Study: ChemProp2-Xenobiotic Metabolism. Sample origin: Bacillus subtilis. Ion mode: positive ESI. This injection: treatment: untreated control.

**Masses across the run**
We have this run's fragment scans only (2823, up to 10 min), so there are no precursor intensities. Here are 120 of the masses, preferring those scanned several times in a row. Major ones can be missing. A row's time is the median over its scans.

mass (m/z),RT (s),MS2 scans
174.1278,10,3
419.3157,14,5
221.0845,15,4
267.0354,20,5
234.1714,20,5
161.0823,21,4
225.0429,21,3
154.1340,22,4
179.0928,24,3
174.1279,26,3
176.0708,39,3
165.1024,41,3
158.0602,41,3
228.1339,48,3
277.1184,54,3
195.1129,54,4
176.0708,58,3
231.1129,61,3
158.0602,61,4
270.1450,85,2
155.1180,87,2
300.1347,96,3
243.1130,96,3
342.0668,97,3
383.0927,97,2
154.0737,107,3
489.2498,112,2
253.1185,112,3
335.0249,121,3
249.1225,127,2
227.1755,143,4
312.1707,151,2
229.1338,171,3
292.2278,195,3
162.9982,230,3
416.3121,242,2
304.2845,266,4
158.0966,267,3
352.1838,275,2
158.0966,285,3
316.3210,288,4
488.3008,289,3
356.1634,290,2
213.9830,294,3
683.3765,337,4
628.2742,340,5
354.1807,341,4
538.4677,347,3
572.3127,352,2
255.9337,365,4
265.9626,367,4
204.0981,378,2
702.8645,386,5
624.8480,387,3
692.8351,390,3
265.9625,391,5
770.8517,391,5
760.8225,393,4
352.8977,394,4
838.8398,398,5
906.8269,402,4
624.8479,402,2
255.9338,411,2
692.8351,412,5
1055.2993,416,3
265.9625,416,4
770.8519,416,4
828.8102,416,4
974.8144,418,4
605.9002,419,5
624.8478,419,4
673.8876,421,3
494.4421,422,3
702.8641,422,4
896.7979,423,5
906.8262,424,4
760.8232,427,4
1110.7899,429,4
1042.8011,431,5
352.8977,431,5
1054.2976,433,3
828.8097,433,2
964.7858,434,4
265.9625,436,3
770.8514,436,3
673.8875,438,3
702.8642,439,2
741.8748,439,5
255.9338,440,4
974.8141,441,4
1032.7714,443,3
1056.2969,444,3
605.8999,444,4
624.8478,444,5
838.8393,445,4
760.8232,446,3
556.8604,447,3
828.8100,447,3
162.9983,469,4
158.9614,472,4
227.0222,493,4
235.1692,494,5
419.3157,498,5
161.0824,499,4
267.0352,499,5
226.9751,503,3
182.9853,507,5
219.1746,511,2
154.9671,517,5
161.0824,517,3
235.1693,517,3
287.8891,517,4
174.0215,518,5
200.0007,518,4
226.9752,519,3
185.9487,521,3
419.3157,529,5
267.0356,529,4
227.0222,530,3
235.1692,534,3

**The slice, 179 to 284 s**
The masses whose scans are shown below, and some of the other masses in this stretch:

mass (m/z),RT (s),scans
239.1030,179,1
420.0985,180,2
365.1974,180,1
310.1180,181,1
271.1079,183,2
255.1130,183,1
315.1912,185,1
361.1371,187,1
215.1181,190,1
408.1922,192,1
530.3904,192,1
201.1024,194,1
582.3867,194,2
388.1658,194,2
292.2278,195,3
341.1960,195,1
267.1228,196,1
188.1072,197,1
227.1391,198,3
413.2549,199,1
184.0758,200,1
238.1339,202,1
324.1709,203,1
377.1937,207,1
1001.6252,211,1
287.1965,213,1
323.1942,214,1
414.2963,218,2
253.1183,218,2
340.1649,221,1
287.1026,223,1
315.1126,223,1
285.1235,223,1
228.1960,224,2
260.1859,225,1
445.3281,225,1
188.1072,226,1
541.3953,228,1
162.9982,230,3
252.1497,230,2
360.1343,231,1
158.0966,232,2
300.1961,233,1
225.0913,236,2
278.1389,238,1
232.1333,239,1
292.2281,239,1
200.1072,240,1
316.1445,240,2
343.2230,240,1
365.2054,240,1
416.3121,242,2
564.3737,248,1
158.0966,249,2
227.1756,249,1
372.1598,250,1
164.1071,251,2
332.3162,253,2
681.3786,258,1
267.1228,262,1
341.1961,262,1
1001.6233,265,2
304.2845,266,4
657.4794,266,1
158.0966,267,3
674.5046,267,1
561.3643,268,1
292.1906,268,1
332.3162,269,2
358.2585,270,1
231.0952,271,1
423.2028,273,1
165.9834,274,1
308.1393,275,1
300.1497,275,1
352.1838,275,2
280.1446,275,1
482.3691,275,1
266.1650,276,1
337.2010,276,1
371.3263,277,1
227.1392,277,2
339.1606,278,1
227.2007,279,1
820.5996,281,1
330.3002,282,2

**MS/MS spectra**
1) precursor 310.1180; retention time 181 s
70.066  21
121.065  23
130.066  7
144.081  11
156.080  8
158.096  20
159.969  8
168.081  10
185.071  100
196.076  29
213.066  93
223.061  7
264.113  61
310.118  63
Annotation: C17H16N3O3+; most likely C17H15N3O3 as [M+H]+. No structure assigned. Confidence 0.95.
Assigned peaks: m/z 310.118 precursor; m/z 264.113 C16H14N3O+ (loss of CH2O2); m/z 213.066 C12H9N2O2+ (loss of C5H7NO); m/z 196.076 C13H10NO+ (loss of C4H6N2O2); m/z 185.071 C11H9N2O+ (loss of C6H7NO2); m/z 168.081 C12H10N+ (loss of C5H6N2O3); m/z 158.096 C11H12N+ (loss of C6H4N2O3); m/z 156.080 C11H10N+ (loss of C6H6N2O3); m/z 144.081 C10H10N+ (loss of C7H6N2O3); m/z 130.066 C9H8N+ (loss of C8H8N2O3); m/z 121.065 C8H9O+ (loss of C9H7N3O2); m/z 70.066 C4H8N+
Candidates for C17H15N3O3 [M+H]+, with the chance of each: 0.41 O=C(O)C1CCCN1C(=O)c1cc2c(cn1)[nH]c1ccccc12; 0.59 other

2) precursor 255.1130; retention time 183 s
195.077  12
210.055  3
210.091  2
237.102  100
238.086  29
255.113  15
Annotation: Composition C15H15N2O2+; not identified further. Confidence 1.00.
Assigned peaks: m/z 255.113 precursor; m/z 238.086 C15H12NO2+ (loss of NH3); m/z 237.102 C15H13N2O+ (loss of H2O)
Candidates for C15H14N2O2 [M+H]+, with the chance of each: 0.07 2-(3-aminopropyl)benzo[de]isoquinoline-1,3-dione, NCCCN1C(=O)c2cccc3cccc(c23)C1=O; 0.06 3-[2-(1H-indol-3-yl)-2-oxoethylidene]piperidin-2-one, O=C1NCCCC1=CC(=O)c1c[nH]c2ccccc12; 0.87 other

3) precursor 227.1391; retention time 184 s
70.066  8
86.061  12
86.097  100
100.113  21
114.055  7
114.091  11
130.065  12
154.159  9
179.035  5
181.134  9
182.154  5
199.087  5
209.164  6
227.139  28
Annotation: C11H19N2O3+; most likely C11H18N2O3 as [M+H]+. No structure assigned. Confidence 0.82. Class: Carboxylic acids and derivatives.
Assigned peaks: m/z 227.139 precursor; m/z 181.134 C10H17N2O+ (loss of CH2O2); m/z 130.065 C9H8N+; m/z 114.091 C6H12NO+ (loss of C5H7NO2); m/z 114.055 C5H8NO2+ (loss of C6H11NO); m/z 100.113 C6H14N+ (loss of C5H5NO3); m/z 86.097 C5H12N+ (loss of C6H7NO3); m/z 86.061 C4H8NO+ (loss of C7H11NO2); m/z 70.066 C4H8N+ (loss of C7H11NO3)
Candidates for C11H18N2O3 [M+H]+, with the chance of each: 0.15 cyclo(L-Leu-L-4-Hyp), CC(C)CC1NC(=O)C2CC(O)CN2C1=O; 0.11 CC(C)CC1NC(=O)C2C(O)CCN2C1=O; 0.06 CCC(C)C1NC(=O)C2CC(O)CN2C1=O; 0.04 CCC(C)C1NC(=O)C2C(O)CCN2C1=O; 0.03 CC(C)CC1N=C(O)C2CCC(O)N2C1=O; 0.61 other

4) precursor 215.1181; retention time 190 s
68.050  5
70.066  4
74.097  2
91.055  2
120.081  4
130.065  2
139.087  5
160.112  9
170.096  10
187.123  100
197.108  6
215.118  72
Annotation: Composition C13H15N2O+; not identified further. Confidence 0.99.
Assigned peaks: m/z 215.118 precursor; m/z 197.108 C13H13N2+ (loss of H2O); m/z 187.123 C12H15N2+ (loss of CO); m/z 170.096 C12H12N+ (loss of CH3NO); m/z 160.112 C11H14N+ (loss of C2HNO); m/z 139.087 C7H11N2O+ (loss of C6H4); m/z 68.050 C4H6N+ (loss of C9H9NO)

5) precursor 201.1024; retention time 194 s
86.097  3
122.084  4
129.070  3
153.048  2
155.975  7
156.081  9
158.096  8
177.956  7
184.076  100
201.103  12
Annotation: C12H13N2O+ fits the precursor's mass; [M+H]+ of C12H12N2O. Structure not assigned.
Assigned peaks: m/z 201.103 precursor; m/z 184.076 C12H10NO+ (loss of NH3); m/z 158.096 C11H12N+ (loss of HNCO); m/z 156.081 C11H10N+ (loss of CH3NO)

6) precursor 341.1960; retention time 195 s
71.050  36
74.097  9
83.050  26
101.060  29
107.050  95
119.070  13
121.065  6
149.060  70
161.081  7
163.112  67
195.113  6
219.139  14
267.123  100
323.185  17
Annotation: Composition C18H29O6+; not identified further. Confidence 1.00. Class: Benzene and substituted derivatives.
Assigned peaks: m/z 323.185 C18H27O5+ (loss of H2O); m/z 267.123 C14H19O5+ (loss of C4H10O); m/z 163.112 C11H15O+ (loss of C7H14O5); m/z 161.081 C7H13O4+ (loss of C11H16O2); m/z 149.060 C9H9O2+ (loss of C9H20O4); m/z 121.065 C8H9O+; m/z 119.070 C5H11O3+; m/z 107.050 C7H7O+; m/z 101.060 C5H9O2+; m/z 83.050 C5H7O+; m/z 71.050 C4H7O+

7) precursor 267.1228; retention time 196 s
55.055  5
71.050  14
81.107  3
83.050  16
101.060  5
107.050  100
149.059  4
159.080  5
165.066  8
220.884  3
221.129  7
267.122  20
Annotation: Composition C14H19O5+; not identified further. Confidence 0.99.
Assigned peaks: m/z 267.122 precursor; m/z 159.080 C11H11O+ (loss of C3H8O4); m/z 149.059 C9H9O2+ (loss of C5H10O3); m/z 107.050 C7H7O+ (loss of C7H12O4); m/z 101.060 C5H9O2+ (loss of C9H10O3); m/z 83.050 C5H7O+ (loss of C9H12O4); m/z 71.050 C4H7O+ (loss of C10H12O4); m/z 55.055 C4H7+

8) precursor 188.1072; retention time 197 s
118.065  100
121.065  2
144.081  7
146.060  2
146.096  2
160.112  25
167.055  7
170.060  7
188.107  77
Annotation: Composition C12H14NO+; not identified further. Confidence 1.00.
Assigned peaks: m/z 188.107 precursor; m/z 160.112 C11H14N+ (loss of CO); m/z 144.081 C10H10N+ (loss of C2H4O); m/z 118.065 C8H8N+ (loss of C4H6O)

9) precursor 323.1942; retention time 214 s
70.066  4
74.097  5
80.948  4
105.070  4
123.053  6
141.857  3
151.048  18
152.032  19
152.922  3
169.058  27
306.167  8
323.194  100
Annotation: C15H28N2NaO4+; most likely C15H28N2O4 as [M+Na]+. No structure assigned. Confidence 0.98. Class: Carboxylic acids and derivatives.
Assigned peaks: m/z 323.194 precursor; m/z 169.058 C5H10N2NaO3+ (loss of C10H18O); m/z 152.032 C5H7NNaO3+ (loss of C10H21NO); m/z 151.048 C5H8N2NaO2+ (loss of C10H20O2); m/z 123.053 C4H8N2NaO+; m/z 105.070 C8H9+; m/z 74.097 C4H12N+; m/z 70.066 C4H8N+
Candidates for C15H28N2O4 [M+Na]+, with the chance of each: 0.07 Gln-C10:0, CCCCCCCCCC(=O)NC(CCC(N)=O)C(=O)O; 0.93 other

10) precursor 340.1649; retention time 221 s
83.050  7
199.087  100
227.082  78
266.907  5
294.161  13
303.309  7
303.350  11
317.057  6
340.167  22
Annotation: Tentatively Cc1nc(C(=O)NC(CC(C)C)C(=O)O)cc2c1[nH]c1ccccc12 or a related isomer (C19H21N3O3, [M+H]+). Confidence 0.51.
Assigned peaks: m/z 340.167 precursor; m/z 294.161 C18H20N3O+ (loss of CH2O2); m/z 227.082 C13H11N2O2+ (loss of C6H11NO); m/z 199.087 C12H11N2O+ (loss of C7H11NO2); m/z 83.050 C5H7O+

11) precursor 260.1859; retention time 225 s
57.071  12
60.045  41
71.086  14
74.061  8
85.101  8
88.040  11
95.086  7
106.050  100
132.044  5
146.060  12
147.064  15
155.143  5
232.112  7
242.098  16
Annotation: Composition C13H26NO4+; not identified further. Confidence 1.00. Class: Carboxylic acids and derivatives.
Assigned peaks: m/z 155.143 C10H19O+ (loss of C3H7NO3); m/z 106.050 C3H8NO3+ (loss of C10H18O); m/z 95.086 C7H11+ (loss of C6H15NO4); m/z 88.040 C3H6NO2+ (loss of C10H20O2); m/z 85.101 C6H13+ (loss of C7H13NO4); m/z 74.061 C3H8NO+ (loss of C10H18O3); m/z 71.086 C5H11+ (loss of C8H15NO4); m/z 60.045 C2H6NO+; m/z 57.071 C4H9+

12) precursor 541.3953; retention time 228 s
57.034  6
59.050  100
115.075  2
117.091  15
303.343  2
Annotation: [M+H]+, C27H56O10, CC(O)COC(C)COC(C)COC(C)COC(C)COC(C)COC(C)COC(C)COC(C)CO, PPG (9) [level 2].
Assigned peaks: m/z 117.091 C6H13O2+; m/z 115.075 C6H11O2+; m/z 59.050 C3H7O+; m/z 57.034 C3H5O+

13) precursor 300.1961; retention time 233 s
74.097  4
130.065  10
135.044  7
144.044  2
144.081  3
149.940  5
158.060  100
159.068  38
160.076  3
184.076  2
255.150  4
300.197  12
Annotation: Composition C19H26NO2+; not identified further. Confidence 0.99.
Assigned peaks: m/z 300.197 precursor; m/z 159.068 C10H9NO+•; m/z 158.060 C10H8NO+ (loss of C9H18O); m/z 135.044 C8H7O2+ (loss of C11H19N); m/z 130.065 C9H8N+ (loss of C10H18O2)

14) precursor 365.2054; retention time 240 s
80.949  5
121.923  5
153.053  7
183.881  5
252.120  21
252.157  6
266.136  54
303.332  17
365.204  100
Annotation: C17H30N2NaO5+; most likely C17H30N2O5 as [M+Na]+. No structure assigned. Confidence 0.96. Class: Carboxylic acids and derivatives.
Assigned peaks: m/z 365.204 precursor; m/z 266.136 C12H21NNaO4+ (loss of C5H9NO); m/z 252.157 C12H23NNaO3+ (loss of C5H7NO2); m/z 252.120 C11H19NNaO4+ (loss of C6H11NO); m/z 153.053 C6H10NaO3+
Candidates for C17H30N2O5 [M+Na]+, with the chance of each: 0.10 CC(C)CC(=O)C(=O)NC(CC(C)C)C(=O)NC(C(=O)O)C(C)C (in silico); 0.06 CCC(C)C(NC(=O)C(=O)CC(C)C)C(=O)NC(C(=O)O)C(C)C (in silico); 0.84 other

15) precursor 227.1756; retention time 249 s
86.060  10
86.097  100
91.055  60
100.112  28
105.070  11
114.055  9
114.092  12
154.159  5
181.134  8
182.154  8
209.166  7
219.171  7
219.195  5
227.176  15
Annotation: Best ion formula, uncertain: C12H23N2O2+. The call may need more than this one scan. Confidence 0.84.
Assigned peaks: m/z 227.176 precursor; m/z 209.166 C12H21N2O+ (loss of H2O); m/z 182.154 C11H20NO+ (loss of CH3NO); m/z 181.134 C10H17N2O+ (loss of C2H6O); m/z 154.159 C10H20N+ (loss of C2H3NO2); m/z 114.092 C6H12NO+ (loss of C6H11NO); m/z 114.055 C5H8NO2+ (loss of C7H15N); m/z 105.070 C8H9+; m/z 100.112 C6H14N+ (loss of C6H9NO2); m/z 91.055 C7H7+; m/z 86.097 C5H12N+ (loss of C7H11NO2); m/z 86.060 C4H8NO+ (loss of C8H15NO)

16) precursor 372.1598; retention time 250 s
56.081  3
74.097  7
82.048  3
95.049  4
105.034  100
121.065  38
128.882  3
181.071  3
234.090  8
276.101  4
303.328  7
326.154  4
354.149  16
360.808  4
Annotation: Composition C24H22NO3+; not identified further. Confidence 0.90.
Assigned peaks: m/z 354.149 C24H20NO2+ (loss of H2O); m/z 121.065 C8H9O+; m/z 105.034 C7H5O+; m/z 95.049 C6H7O+; m/z 74.097 C4H12N+

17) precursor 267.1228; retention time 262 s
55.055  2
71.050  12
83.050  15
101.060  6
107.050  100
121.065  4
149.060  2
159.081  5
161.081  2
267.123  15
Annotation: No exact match. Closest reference: Phomopsolid B, CC=C(C)C(=O)OC1C=CC(=O)OC1C=CC(O)C(C)O ([M+H-H2O]+ 279.1227), shifted by -12.0000 (-C). Ion formula C14H19O5+. The link is tentative.
Assigned peaks: m/z 267.123 precursor; m/z 149.060 C9H9O2+ (loss of C5H10O3); m/z 121.065 C8H9O+ (loss of C6H10O4); m/z 107.050 C7H7O+ (loss of C7H12O4); m/z 101.060 C5H9O2+ (loss of C9H10O3); m/z 83.050 C5H7O+ (loss of C9H12O4); m/z 71.050 C4H7O+ (loss of C10H12O4); m/z 55.055 C4H7+

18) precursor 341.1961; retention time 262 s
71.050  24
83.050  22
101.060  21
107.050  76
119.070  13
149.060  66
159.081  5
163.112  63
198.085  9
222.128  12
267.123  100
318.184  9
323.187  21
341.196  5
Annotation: Composition C18H29O6+; not identified further. Confidence 1.00.
Assigned peaks: m/z 341.196 precursor; m/z 267.123 C14H19O5+ (loss of C4H10O); m/z 163.112 C11H15O+ (loss of C7H14O5); m/z 159.081 C11H11O+; m/z 149.060 C9H9O2+ (loss of C9H20O4); m/z 119.070 C5H11O3+; m/z 107.050 C7H7O+; m/z 101.060 C5H9O2+; m/z 83.050 C5H7O+; m/z 71.050 C4H7O+

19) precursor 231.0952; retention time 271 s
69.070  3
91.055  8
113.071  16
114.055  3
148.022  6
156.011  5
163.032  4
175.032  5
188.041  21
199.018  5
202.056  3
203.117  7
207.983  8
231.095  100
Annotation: Neutral losses: C4H8 to 175.032, C5H8 to 163.032. Fragments with one fitting formula: 91.055 C7H7+. Commonly read as 91.055 (benzyl or tropylium), though other structures fit. No formula scored well. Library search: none.

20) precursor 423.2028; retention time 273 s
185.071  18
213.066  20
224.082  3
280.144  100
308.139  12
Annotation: Tentatively CC(C)CC(NC(=O)c1cc2c(cn1)[nH]c1ccccc12)C(=O)N1CCCC1C(=O)O or a related isomer (C23H26N4O4, [M+H]+). Confidence 0.65. Class: Carboxylic acids and derivatives.
Assigned peaks: m/z 308.139 C18H18N3O2+ (loss of C5H9NO2); m/z 280.144 C17H18N3O+ (loss of C6H9NO3); m/z 213.066 C12H9N2O2+; m/z 185.071 C11H9N2O+

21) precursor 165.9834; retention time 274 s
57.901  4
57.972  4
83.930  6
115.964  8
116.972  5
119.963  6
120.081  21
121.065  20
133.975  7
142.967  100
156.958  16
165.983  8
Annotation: Reads as inorganic or metal-containing ion. Confidence 0.80.

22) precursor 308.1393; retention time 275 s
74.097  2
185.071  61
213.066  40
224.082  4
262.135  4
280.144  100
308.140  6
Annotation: [M+H-H2O]+ of C18H19N3O3; probably CC(C)CC(NC(=O)c1cc2c(cn1)[nH]c1ccccc12)C(=O)O or a near isomer. Confidence 0.72.
Assigned peaks: m/z 308.140 precursor; m/z 280.144 C17H18N3O+ (loss of CO); m/z 262.135 C17H16N3+ (loss of CH2O2); m/z 224.082 C13H10N3O+ (loss of C5H8O); m/z 213.066 C12H9N2O2+ (loss of C6H9N); m/z 185.071 C11H9N2O+ (loss of C7H9NO)

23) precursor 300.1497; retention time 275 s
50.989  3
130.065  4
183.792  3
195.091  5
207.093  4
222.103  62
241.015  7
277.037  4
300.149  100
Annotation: C20H18N3+; most likely C20H17N3 as [M+H]+. No structure assigned. Confidence 0.85.
Assigned peaks: m/z 300.149 precursor; m/z 222.103 C14H12N3+ (loss of C6H6); m/z 207.093 C14H11N2+ (loss of C6H7N); m/z 195.091 C13H11N2+ (loss of C7H7N); m/z 130.065 C9H8N+ (loss of C11H10N2)

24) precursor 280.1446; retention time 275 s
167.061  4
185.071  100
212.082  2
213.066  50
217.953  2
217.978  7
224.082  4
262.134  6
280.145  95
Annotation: C17H18N3O+; most likely C17H17N3O as [M+H]+. No structure assigned. Confidence 0.85.
Assigned peaks: m/z 280.145 precursor; m/z 262.134 C17H16N3+ (loss of H2O); m/z 224.082 C13H10N3O+ (loss of C4H8); m/z 185.071 C11H9N2O+ (loss of C6H9N)

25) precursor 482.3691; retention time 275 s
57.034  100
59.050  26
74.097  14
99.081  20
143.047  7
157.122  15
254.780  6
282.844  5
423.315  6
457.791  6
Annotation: Fragments with one fitting formula: 99.081 C6H11O+, 74.097 C4H12N+. No formula scored well. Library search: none.

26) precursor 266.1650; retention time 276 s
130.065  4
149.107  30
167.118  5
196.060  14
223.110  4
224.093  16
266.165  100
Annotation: Best ion formula, uncertain: C17H20N3+. Confidence 0.78.
Assigned peaks: m/z 266.165 precursor; m/z 223.110 C14H13N3+•; m/z 149.107 C9H13N2+ (loss of C8H7N); m/z 130.065 C9H8N+ (loss of C8H12N2)

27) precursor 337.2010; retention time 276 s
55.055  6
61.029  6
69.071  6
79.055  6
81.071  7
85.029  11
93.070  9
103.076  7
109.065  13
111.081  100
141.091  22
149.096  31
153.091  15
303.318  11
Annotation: Best ion formula, uncertain: C19H29O5+. Confidence 0.68.
Assigned peaks: m/z 153.091 C9H13O2+ (loss of C10H16O3); m/z 149.096 C10H13O+ (loss of C9H16O4); m/z 141.091 C8H13O2+ (loss of C11H16O3); m/z 111.081 C7H11O+; m/z 109.065 C7H9O+; m/z 103.076 C5H11O2+; m/z 93.070 C7H9+; m/z 85.029 C4H5O2+; m/z 81.071 C6H9+; m/z 79.055 C6H7+; m/z 69.071 C5H9+; m/z 61.029 C2H5O2+; m/z 55.055 C4H7+

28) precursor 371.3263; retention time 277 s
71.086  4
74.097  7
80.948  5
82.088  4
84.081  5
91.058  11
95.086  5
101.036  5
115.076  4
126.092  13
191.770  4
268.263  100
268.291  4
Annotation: Best ion formula, uncertain: C21H43N2O3+. Confidence 0.84.
Assigned peaks: m/z 268.263 C17H34NO+ (loss of C4H9NO2); m/z 126.092 C7H12NO+; m/z 115.076 C6H11O2+; m/z 95.086 C7H11+; m/z 84.081 C5H10N+; m/z 74.097 C4H12N+; m/z 71.086 C5H11+

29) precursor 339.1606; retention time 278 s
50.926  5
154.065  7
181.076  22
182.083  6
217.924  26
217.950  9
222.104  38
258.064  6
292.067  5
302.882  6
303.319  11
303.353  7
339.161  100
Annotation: Composition C22H19N4+; not identified further. This scan alone may not settle the call.

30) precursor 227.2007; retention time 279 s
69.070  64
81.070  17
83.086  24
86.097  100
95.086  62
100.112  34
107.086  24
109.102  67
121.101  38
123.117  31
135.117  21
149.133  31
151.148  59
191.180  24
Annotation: Neutral losses: 2 H2O to 191.180. Fragments with one fitting formula: 151.148 C11H19+, 123.117 C9H15+, 109.102 C8H13+, 95.086 C7H11+, 81.070 C6H9+. No formula scored well. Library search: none.

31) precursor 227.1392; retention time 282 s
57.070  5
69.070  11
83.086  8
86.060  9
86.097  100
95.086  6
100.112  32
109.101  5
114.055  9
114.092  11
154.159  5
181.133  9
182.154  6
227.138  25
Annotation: C11H19N2O3+; most likely C11H18N2O3 as [M+H]+. No structure assigned. Confidence 0.78. Class: Carboxylic acids and derivatives.
Assigned peaks: m/z 227.138 precursor; m/z 181.133 C10H17N2O+ (loss of CH2O2); m/z 114.092 C6H12NO+ (loss of C5H7NO2); m/z 114.055 C5H8NO2+ (loss of C6H11NO); m/z 109.101 C8H13+ (loss of C3H6N2O3); m/z 100.112 C6H14N+ (loss of C5H5NO3); m/z 95.086 C7H11+ (loss of C4H8N2O3); m/z 86.097 C5H12N+ (loss of C6H7NO3); m/z 86.060 C4H8NO+ (loss of C7H11NO2); m/z 83.086 C6H11+ (loss of C5H8N2O3); m/z 69.070 C5H9+ (loss of C6H10N2O3); m/z 57.070 C4H9+ (loss of C7H10N2O3)
Candidates for C11H18N2O3 [M+H]+, with the chance of each: 0.15 cyclo(L-Leu-L-4-Hyp), CC(C)CC1NC(=O)C2CC(O)CN2C1=O; 0.11 CC(C)CC1NC(=O)C2C(O)CCN2C1=O; 0.06 CCC(C)C1NC(=O)C2CC(O)CN2C1=O; 0.04 CCC(C)C1NC(=O)C2C(O)CCN2C1=O; 0.03 CC(C)CC1N=C(O)C2CCC(O)N2C1=O; 0.61 other

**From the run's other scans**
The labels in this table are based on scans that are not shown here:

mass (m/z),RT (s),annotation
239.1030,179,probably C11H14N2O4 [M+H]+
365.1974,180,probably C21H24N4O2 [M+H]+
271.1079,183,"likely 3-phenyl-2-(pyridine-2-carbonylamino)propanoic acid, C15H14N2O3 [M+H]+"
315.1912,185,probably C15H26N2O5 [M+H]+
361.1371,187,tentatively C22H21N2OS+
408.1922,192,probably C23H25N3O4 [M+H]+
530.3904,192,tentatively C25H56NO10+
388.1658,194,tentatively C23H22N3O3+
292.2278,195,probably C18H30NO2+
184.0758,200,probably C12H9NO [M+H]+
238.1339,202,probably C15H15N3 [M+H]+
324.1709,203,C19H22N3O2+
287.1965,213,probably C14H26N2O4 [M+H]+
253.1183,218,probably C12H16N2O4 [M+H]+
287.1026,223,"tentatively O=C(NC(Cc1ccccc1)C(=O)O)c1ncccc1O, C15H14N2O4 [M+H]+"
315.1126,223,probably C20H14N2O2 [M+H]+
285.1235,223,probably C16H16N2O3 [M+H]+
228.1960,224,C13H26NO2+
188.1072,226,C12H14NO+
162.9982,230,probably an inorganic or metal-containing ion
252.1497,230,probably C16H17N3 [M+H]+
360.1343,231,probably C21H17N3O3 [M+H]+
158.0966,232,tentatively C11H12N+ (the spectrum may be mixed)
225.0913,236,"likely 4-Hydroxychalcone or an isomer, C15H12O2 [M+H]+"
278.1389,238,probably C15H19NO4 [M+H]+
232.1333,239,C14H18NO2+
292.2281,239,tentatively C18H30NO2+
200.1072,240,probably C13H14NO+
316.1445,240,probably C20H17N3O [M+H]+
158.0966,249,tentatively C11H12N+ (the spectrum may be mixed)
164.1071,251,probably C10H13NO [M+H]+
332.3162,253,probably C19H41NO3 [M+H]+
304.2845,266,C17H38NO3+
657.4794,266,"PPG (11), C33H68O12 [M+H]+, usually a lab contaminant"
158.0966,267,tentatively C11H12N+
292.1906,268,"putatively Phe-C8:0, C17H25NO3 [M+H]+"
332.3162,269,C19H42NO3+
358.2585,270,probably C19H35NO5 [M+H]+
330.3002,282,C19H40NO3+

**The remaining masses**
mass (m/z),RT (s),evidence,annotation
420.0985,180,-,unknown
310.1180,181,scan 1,probably C17H15N3O3 [M+H]+
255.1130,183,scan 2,C15H15N2O2+
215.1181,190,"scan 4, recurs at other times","C13H15N2O+ (perhaps background, or a peak's tail)"
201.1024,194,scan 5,probably C12H12N2O [M+H]+
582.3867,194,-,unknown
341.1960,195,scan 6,C18H29O6+
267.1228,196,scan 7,C14H19O5+
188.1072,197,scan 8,C12H14NO+
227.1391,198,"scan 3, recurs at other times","probably C11H18N2O3 [M+H]+ (perhaps background, or a peak's tail)"
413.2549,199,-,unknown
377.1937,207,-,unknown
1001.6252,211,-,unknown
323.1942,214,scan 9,probably C15H28N2O4 [M+Na]+
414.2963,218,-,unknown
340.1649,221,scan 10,"tentatively Cc1nc(C(=O)NC(CC(C)C)C(=O)O)cc2c1[nH]c1ccccc12 or an isomer, C19H21N3O3 [M+H]+"
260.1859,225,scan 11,C13H26NO4+
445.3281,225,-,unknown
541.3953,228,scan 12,"putatively PPG (9), C27H56O10 [M+H]+, usually a lab contaminant"
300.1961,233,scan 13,C19H26NO2+
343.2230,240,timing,probably [M+H]+ of the molecule that gives 365.2054 (C17H30N2O5)
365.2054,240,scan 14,probably C17H30N2O5 [M+Na]+
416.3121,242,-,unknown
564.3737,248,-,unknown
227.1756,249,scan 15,tentatively C12H23N2O2+
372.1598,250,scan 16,C24H22NO3+
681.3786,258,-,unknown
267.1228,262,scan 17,C14H19O5+
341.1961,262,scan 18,C18H29O6+
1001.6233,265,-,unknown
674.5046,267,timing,"probably [M+NH4]+ of the molecule that gives 657.4794 (PPG (11)), usually a lab contaminant"
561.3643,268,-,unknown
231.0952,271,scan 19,unknown
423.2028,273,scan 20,"tentatively CC(C)CC(NC(=O)c1cc2c(cn1)[nH]c1ccccc12)C(=O)N1CCCC1C(=O)O or an isomer, C23H26N4O4 [M+H]+"
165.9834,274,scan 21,probably an inorganic or metal-containing ion
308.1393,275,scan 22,"likely CC(C)CC(NC(=O)c1cc2c(cn1)[nH]c1ccccc12)C(=O)O or an isomer, C18H19N3O3 [M+H-H2O]+"
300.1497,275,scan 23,probably C20H17N3 [M+H]+
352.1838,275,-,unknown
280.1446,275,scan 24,probably C17H17N3O [M+H]+
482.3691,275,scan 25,unknown
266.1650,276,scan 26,tentatively C17H20N3+
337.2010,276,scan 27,tentatively C19H29O5+
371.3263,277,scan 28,tentatively C21H43N2O3+
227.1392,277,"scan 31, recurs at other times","probably C11H18N2O3 [M+H]+ (perhaps background, or a peak's tail)"
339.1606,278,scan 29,probably C22H19N4+
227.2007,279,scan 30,unknown
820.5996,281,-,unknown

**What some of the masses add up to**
- At 240 s, 2 masses probably come from one molecule, C17H30N2O5: 365.2054 [M+Na]+ and 343.2230 [M+H]+.
- At 266 s, 2 masses probably come from one molecule, PPG (11) (C33H68O12), usually a lab contaminant: 657.4794 [M+H]+ and 674.5046 [M+NH4]+.